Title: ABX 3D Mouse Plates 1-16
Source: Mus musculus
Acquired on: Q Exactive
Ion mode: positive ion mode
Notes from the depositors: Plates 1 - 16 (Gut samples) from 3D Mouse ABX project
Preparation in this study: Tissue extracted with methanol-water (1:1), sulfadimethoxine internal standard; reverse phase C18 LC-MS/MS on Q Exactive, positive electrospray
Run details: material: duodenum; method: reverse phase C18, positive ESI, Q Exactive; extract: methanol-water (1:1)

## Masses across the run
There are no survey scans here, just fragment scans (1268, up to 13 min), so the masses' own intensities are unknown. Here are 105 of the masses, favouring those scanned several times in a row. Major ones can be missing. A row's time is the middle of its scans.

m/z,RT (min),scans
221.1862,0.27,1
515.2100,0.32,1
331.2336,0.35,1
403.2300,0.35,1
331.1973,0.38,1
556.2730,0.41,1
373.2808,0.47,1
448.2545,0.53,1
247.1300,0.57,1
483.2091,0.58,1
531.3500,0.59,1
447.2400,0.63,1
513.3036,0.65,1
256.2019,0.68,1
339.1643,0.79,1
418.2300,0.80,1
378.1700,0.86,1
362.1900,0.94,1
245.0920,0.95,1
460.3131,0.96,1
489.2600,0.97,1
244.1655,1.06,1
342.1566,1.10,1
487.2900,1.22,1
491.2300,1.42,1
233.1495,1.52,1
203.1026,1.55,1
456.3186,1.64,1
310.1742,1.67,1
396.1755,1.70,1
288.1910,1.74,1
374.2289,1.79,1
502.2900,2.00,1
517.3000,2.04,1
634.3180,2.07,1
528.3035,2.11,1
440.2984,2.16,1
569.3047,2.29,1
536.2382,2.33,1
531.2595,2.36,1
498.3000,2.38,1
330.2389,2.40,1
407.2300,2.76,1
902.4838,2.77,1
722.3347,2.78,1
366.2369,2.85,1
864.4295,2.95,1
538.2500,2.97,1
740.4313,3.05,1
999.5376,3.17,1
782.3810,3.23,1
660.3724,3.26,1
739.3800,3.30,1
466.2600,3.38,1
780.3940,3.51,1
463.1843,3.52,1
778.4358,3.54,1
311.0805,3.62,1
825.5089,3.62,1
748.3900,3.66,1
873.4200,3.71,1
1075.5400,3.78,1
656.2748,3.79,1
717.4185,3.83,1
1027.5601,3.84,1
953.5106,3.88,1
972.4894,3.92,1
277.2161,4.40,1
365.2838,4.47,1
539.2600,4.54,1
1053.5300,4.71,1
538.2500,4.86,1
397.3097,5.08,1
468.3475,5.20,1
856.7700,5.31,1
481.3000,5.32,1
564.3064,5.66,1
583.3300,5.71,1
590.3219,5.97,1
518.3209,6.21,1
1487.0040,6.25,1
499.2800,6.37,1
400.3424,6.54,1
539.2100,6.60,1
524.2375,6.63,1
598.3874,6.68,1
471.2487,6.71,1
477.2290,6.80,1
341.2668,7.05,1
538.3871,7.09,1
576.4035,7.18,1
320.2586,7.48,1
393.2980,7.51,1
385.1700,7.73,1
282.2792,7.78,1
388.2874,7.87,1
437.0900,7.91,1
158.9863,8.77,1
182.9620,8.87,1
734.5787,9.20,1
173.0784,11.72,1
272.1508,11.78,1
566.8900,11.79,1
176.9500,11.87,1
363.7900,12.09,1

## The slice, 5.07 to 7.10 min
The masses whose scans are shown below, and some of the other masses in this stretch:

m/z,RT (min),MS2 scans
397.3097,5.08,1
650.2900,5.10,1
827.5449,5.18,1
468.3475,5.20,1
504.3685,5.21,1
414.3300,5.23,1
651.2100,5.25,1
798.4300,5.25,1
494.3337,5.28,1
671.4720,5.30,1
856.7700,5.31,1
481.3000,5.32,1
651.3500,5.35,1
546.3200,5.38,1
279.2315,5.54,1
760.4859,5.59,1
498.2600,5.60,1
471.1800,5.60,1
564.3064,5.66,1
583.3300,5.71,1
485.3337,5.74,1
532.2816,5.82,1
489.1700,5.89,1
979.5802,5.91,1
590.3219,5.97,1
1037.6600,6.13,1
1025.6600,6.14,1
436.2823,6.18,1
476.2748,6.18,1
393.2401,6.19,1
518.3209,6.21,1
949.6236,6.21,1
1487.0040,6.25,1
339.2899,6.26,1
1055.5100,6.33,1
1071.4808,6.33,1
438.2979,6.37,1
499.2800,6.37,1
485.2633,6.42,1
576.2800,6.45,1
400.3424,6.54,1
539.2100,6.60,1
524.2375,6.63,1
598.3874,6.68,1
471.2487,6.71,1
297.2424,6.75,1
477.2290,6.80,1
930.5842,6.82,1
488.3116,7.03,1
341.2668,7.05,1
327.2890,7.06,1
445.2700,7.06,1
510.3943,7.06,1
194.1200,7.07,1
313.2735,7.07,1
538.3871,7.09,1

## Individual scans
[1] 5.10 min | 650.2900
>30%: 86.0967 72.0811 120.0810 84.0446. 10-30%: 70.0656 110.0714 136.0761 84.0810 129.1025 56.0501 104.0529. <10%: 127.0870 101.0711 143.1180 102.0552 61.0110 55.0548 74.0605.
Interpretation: Low-mass fragments fit 120.0810 C8H10N+, 86.0967 C5H12N+, 84.0446 C4H6NO+, 72.0811 C4H10N+, 70.0656 C4H8N+. Possible markers: 120.0810 (phenylalanine immonium), 86.0967 (leucine or isoleucine immonium), 84.0446 (glutamate or glutamine fragment). Candidate ion formulas, none certain: C35H44N3O7S+, score 0.08.

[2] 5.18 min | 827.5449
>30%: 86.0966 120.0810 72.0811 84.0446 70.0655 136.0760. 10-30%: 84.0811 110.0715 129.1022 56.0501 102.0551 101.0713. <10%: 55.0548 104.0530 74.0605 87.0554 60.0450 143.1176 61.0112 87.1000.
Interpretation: Low-mass fragments fit 120.0810 C8H10N+, 86.0966 C5H12N+, 84.0446 C4H6NO+, 72.0811 C4H10N+, 70.0655 C4H8N+. Possible markers: 120.0810 (phenylalanine immonium), 86.0966 (leucine or isoleucine immonium), 84.0446 (glutamate or glutamine fragment).

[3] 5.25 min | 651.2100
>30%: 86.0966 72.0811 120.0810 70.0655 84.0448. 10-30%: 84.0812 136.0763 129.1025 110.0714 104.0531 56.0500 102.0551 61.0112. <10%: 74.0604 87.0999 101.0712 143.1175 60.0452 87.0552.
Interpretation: Low-mass fragments fit 120.0810 C8H10N+, 86.0966 C5H12N+, 84.0448 C4H6NO+, 72.0811 C4H10N+, 70.0655 C4H8N+. Possible markers: 120.0810 (phenylalanine immonium), 86.0966 (leucine or isoleucine immonium), 84.0448 (glutamate or glutamine fragment).

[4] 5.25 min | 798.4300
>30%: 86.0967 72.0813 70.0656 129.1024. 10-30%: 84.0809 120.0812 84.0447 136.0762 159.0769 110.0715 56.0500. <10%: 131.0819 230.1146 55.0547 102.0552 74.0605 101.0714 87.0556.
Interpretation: Low-mass fragments fit 120.0812 C8H10N+, 86.0967 C5H12N+, 84.0809 C5H10N+, 72.0813 C4H10N+, 70.0656 C4H8N+. Possible markers: 120.0812 (phenylalanine immonium), 86.0967 (leucine or isoleucine immonium), 84.0809 (lysine or pipecolate immonium).

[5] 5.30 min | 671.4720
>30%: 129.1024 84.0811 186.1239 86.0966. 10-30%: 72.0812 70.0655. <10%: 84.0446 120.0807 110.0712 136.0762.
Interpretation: Low-mass fragments fit 86.0966 C5H12N+, 84.0811 C5H10N+, 84.0446 C4H6NO+, 72.0812 C4H10N+, 70.0655 C4H8N+. Possible markers: 86.0966 (leucine or isoleucine immonium), 84.0811 (lysine or pipecolate immonium), 70.0655 (proline immonium).

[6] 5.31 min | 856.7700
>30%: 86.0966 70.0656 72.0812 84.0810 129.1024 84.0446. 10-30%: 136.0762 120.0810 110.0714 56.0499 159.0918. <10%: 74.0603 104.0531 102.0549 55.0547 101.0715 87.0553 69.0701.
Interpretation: Low-mass fragments fit 86.0966 C5H12N+, 84.0810 C5H10N+, 84.0446 C4H6NO+, 72.0812 C4H10N+, 70.0656 C4H8N+. Possible markers: 86.0966 (leucine or isoleucine immonium), 84.0810 (lysine or pipecolate immonium), 84.0446 (glutamate or glutamine fragment).

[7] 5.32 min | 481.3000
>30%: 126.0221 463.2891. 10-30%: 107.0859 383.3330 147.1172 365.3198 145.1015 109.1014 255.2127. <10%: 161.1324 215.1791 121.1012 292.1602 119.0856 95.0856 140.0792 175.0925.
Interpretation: Precursor loses H2O to 463.2891. Low-mass fragments fit 161.1324 C12H17+, 147.1172 C11H15+, 145.1015 C11H13+, 109.1014 C8H13+, 107.0859 C8H11+. Candidate ion formulas, none certain: C28H41N4OS+, score 0.17.

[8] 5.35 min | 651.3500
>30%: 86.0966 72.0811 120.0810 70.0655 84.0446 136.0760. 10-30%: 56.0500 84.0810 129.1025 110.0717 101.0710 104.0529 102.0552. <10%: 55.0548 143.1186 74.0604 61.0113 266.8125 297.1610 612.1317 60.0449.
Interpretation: Low-mass fragments fit 120.0810 C8H10N+, 86.0966 C5H12N+, 84.0446 C4H6NO+, 72.0811 C4H10N+, 70.0655 C4H8N+. Possible markers: 120.0810 (phenylalanine immonium), 86.0966 (leucine or isoleucine immonium), 84.0446 (glutamate or glutamine fragment).

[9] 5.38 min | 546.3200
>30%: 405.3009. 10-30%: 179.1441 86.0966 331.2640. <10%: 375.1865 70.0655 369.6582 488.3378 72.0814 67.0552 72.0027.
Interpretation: Precursor loses C2H8NO4P to 405.3009. Fragments: 405.3009 C25H41O4+, 179.1441 C12H19O+, 86.0966 C5H12N+. Tentatively the lipid PE 22:3 (C27H48NO8P, [M+H]+).

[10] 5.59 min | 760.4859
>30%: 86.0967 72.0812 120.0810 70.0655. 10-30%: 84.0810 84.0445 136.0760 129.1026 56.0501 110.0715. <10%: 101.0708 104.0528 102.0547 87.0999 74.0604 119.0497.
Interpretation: Low-mass fragments fit 120.0810 C8H10N+, 86.0967 C5H12N+, 84.0810 C5H10N+, 72.0812 C4H10N+, 70.0655 C4H8N+. Possible markers: 120.0810 (phenylalanine immonium), 86.0967 (leucine or isoleucine immonium), 84.0810 (lysine or pipecolate immonium).

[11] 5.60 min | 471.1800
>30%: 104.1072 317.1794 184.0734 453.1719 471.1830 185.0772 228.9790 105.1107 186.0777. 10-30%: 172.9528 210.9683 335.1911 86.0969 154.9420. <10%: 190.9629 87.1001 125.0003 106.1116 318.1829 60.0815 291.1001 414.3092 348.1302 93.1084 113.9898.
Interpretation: Low-mass fragments fit 104.1072 C5H14NO+, 86.0969 C5H12N+, 60.0815 C3H10N+. Possible markers: 104.1072 (choline).

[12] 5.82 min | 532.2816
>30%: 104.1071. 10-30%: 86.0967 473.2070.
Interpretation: Low-mass fragments fit 104.1071 C5H14NO+, 86.0967 C5H12N+. Possible markers: 104.1071 (choline), 86.0967 (leucine or isoleucine immonium).

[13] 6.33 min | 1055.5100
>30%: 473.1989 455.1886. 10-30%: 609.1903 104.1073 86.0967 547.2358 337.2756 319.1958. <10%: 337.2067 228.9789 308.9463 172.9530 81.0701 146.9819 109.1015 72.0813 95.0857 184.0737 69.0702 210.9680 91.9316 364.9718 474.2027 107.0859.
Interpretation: Low-mass fragments fit 109.1015 C8H13+, 104.1073 C5H14NO+, 86.0967 C5H12N+, 81.0701 C6H9+, 72.0813 C4H10N+. Possible markers: 104.1073 (choline).

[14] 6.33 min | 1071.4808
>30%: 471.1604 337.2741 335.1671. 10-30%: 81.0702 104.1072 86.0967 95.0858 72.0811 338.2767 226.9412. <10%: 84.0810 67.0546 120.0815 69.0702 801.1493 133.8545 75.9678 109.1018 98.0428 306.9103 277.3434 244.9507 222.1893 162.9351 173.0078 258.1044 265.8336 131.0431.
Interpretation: Low-mass fragments fit 104.1072 C5H14NO+, 95.0858 C7H11+, 86.0967 C5H12N+, 81.0702 C6H9+, 72.0811 C4H10N+. Possible markers: 104.1072 (choline), 86.0967 (leucine or isoleucine immonium).

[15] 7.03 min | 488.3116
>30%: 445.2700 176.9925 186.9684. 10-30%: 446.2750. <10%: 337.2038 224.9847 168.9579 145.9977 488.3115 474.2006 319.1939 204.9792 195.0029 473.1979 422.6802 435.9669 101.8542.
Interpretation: Composition C23H48NNaO6P+; not identified further. A better scan would help confirm this.

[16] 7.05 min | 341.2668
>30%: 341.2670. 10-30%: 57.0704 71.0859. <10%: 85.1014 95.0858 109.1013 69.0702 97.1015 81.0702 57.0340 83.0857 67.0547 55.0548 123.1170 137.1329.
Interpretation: Ion formula probably C18H38NaO4+. Another ion of the same compound would help confirm this.

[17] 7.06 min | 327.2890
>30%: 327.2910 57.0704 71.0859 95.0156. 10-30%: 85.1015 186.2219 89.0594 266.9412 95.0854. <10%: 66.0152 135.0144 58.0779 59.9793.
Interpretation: Tentatively the lipid MG 17:0 (C20H40O4, [M+H-H2O]+). A better scan would help confirm this.

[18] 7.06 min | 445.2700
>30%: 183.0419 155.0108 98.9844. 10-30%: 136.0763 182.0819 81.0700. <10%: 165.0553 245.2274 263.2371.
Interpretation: Low-mass fragments fit 136.0763 C8H10NO+, 81.0700 C6H9+. Possible markers: 136.0763 (tyrosine immonium).

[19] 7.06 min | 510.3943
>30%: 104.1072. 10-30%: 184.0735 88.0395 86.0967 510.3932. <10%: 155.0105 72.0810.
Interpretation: Assigned product ions: 184.0735 C5H15NO4P+, 104.1072 C5H14NO+. C26H57NO6P+; most likely C26H56NO6P as [M+H]+. No structure assigned.

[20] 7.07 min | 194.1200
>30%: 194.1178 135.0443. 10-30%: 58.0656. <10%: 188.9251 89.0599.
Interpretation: Fragments: 135.0443 C8H7O2+, 58.0656 C3H8N+. C11H16NO2+; most likely C11H15NO2 as [M+H]+. No structure assigned.
Possible structures for C11H15NO2 [M+H]+ (probability): Butyl 4-aminobenzoate, CCCCOC(=O)c1ccc(N)cc1, p=0.30; pentyl pyridine-4-carboxylate, CCCCCOC(=O)c1ccncc1, p=0.07; something else, p=0.63

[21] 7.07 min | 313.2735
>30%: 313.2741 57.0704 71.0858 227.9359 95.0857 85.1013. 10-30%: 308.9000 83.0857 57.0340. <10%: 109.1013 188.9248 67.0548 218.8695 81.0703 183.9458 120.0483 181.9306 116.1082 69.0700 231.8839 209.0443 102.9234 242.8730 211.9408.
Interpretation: Fragment formulas: 95.0857 C7H11+, 71.0858 C5H11+, 57.0704 C4H9+. Likely the lipid MG 16:0 (C19H38O4, [M+H-H2O]+).

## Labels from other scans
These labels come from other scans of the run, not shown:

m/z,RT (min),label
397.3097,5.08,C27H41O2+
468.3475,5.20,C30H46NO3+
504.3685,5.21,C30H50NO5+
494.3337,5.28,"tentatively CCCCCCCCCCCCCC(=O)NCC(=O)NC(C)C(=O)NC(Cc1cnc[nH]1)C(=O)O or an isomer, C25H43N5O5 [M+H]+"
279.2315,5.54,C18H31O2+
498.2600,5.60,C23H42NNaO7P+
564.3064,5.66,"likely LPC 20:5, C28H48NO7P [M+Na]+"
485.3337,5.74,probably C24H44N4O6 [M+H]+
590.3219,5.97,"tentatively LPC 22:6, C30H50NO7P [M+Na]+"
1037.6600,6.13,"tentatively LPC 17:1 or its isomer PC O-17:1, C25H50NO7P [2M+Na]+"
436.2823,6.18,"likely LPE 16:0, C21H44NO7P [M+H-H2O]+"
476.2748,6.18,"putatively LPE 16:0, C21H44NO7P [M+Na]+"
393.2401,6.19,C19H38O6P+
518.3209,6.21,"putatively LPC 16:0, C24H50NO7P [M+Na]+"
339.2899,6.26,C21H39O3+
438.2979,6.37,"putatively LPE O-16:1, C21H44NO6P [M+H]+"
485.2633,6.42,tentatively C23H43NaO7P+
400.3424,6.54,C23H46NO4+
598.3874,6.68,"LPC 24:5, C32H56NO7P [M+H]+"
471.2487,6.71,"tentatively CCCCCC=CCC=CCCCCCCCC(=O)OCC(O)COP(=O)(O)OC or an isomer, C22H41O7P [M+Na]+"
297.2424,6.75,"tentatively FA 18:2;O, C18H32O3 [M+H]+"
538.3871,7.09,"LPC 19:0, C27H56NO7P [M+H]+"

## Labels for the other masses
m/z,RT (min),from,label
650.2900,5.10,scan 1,unknown
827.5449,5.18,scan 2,unknown
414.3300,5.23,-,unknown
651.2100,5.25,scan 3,unknown
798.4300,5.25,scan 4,unknown
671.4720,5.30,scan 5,unknown
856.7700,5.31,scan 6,unknown
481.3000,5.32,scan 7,unknown
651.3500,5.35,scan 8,unknown
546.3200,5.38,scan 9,"tentatively PE 22:3, C27H48NO8P [M+H]+"
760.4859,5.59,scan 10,unknown
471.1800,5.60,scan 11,unknown
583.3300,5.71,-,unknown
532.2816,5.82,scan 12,unknown
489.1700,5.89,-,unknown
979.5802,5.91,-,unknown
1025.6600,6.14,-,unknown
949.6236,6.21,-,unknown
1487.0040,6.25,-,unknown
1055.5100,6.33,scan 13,unknown
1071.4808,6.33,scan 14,unknown
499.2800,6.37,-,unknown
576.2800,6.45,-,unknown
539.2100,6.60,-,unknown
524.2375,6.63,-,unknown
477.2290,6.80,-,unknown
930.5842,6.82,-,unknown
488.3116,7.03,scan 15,probably C23H48NNaO6P+
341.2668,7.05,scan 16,tentatively C18H38NaO4+
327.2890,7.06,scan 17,"tentatively MG 17:0, C20H40O4 [M+H-H2O]+"
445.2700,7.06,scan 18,unknown
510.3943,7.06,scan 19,probably C26H56NO6P [M+H]+
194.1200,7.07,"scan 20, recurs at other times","probably C11H15NO2 [M+H]+ (perhaps background, or a peak's tail)"
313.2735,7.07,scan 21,"likely MG 16:0, C19H38O4 [M+H-H2O]+"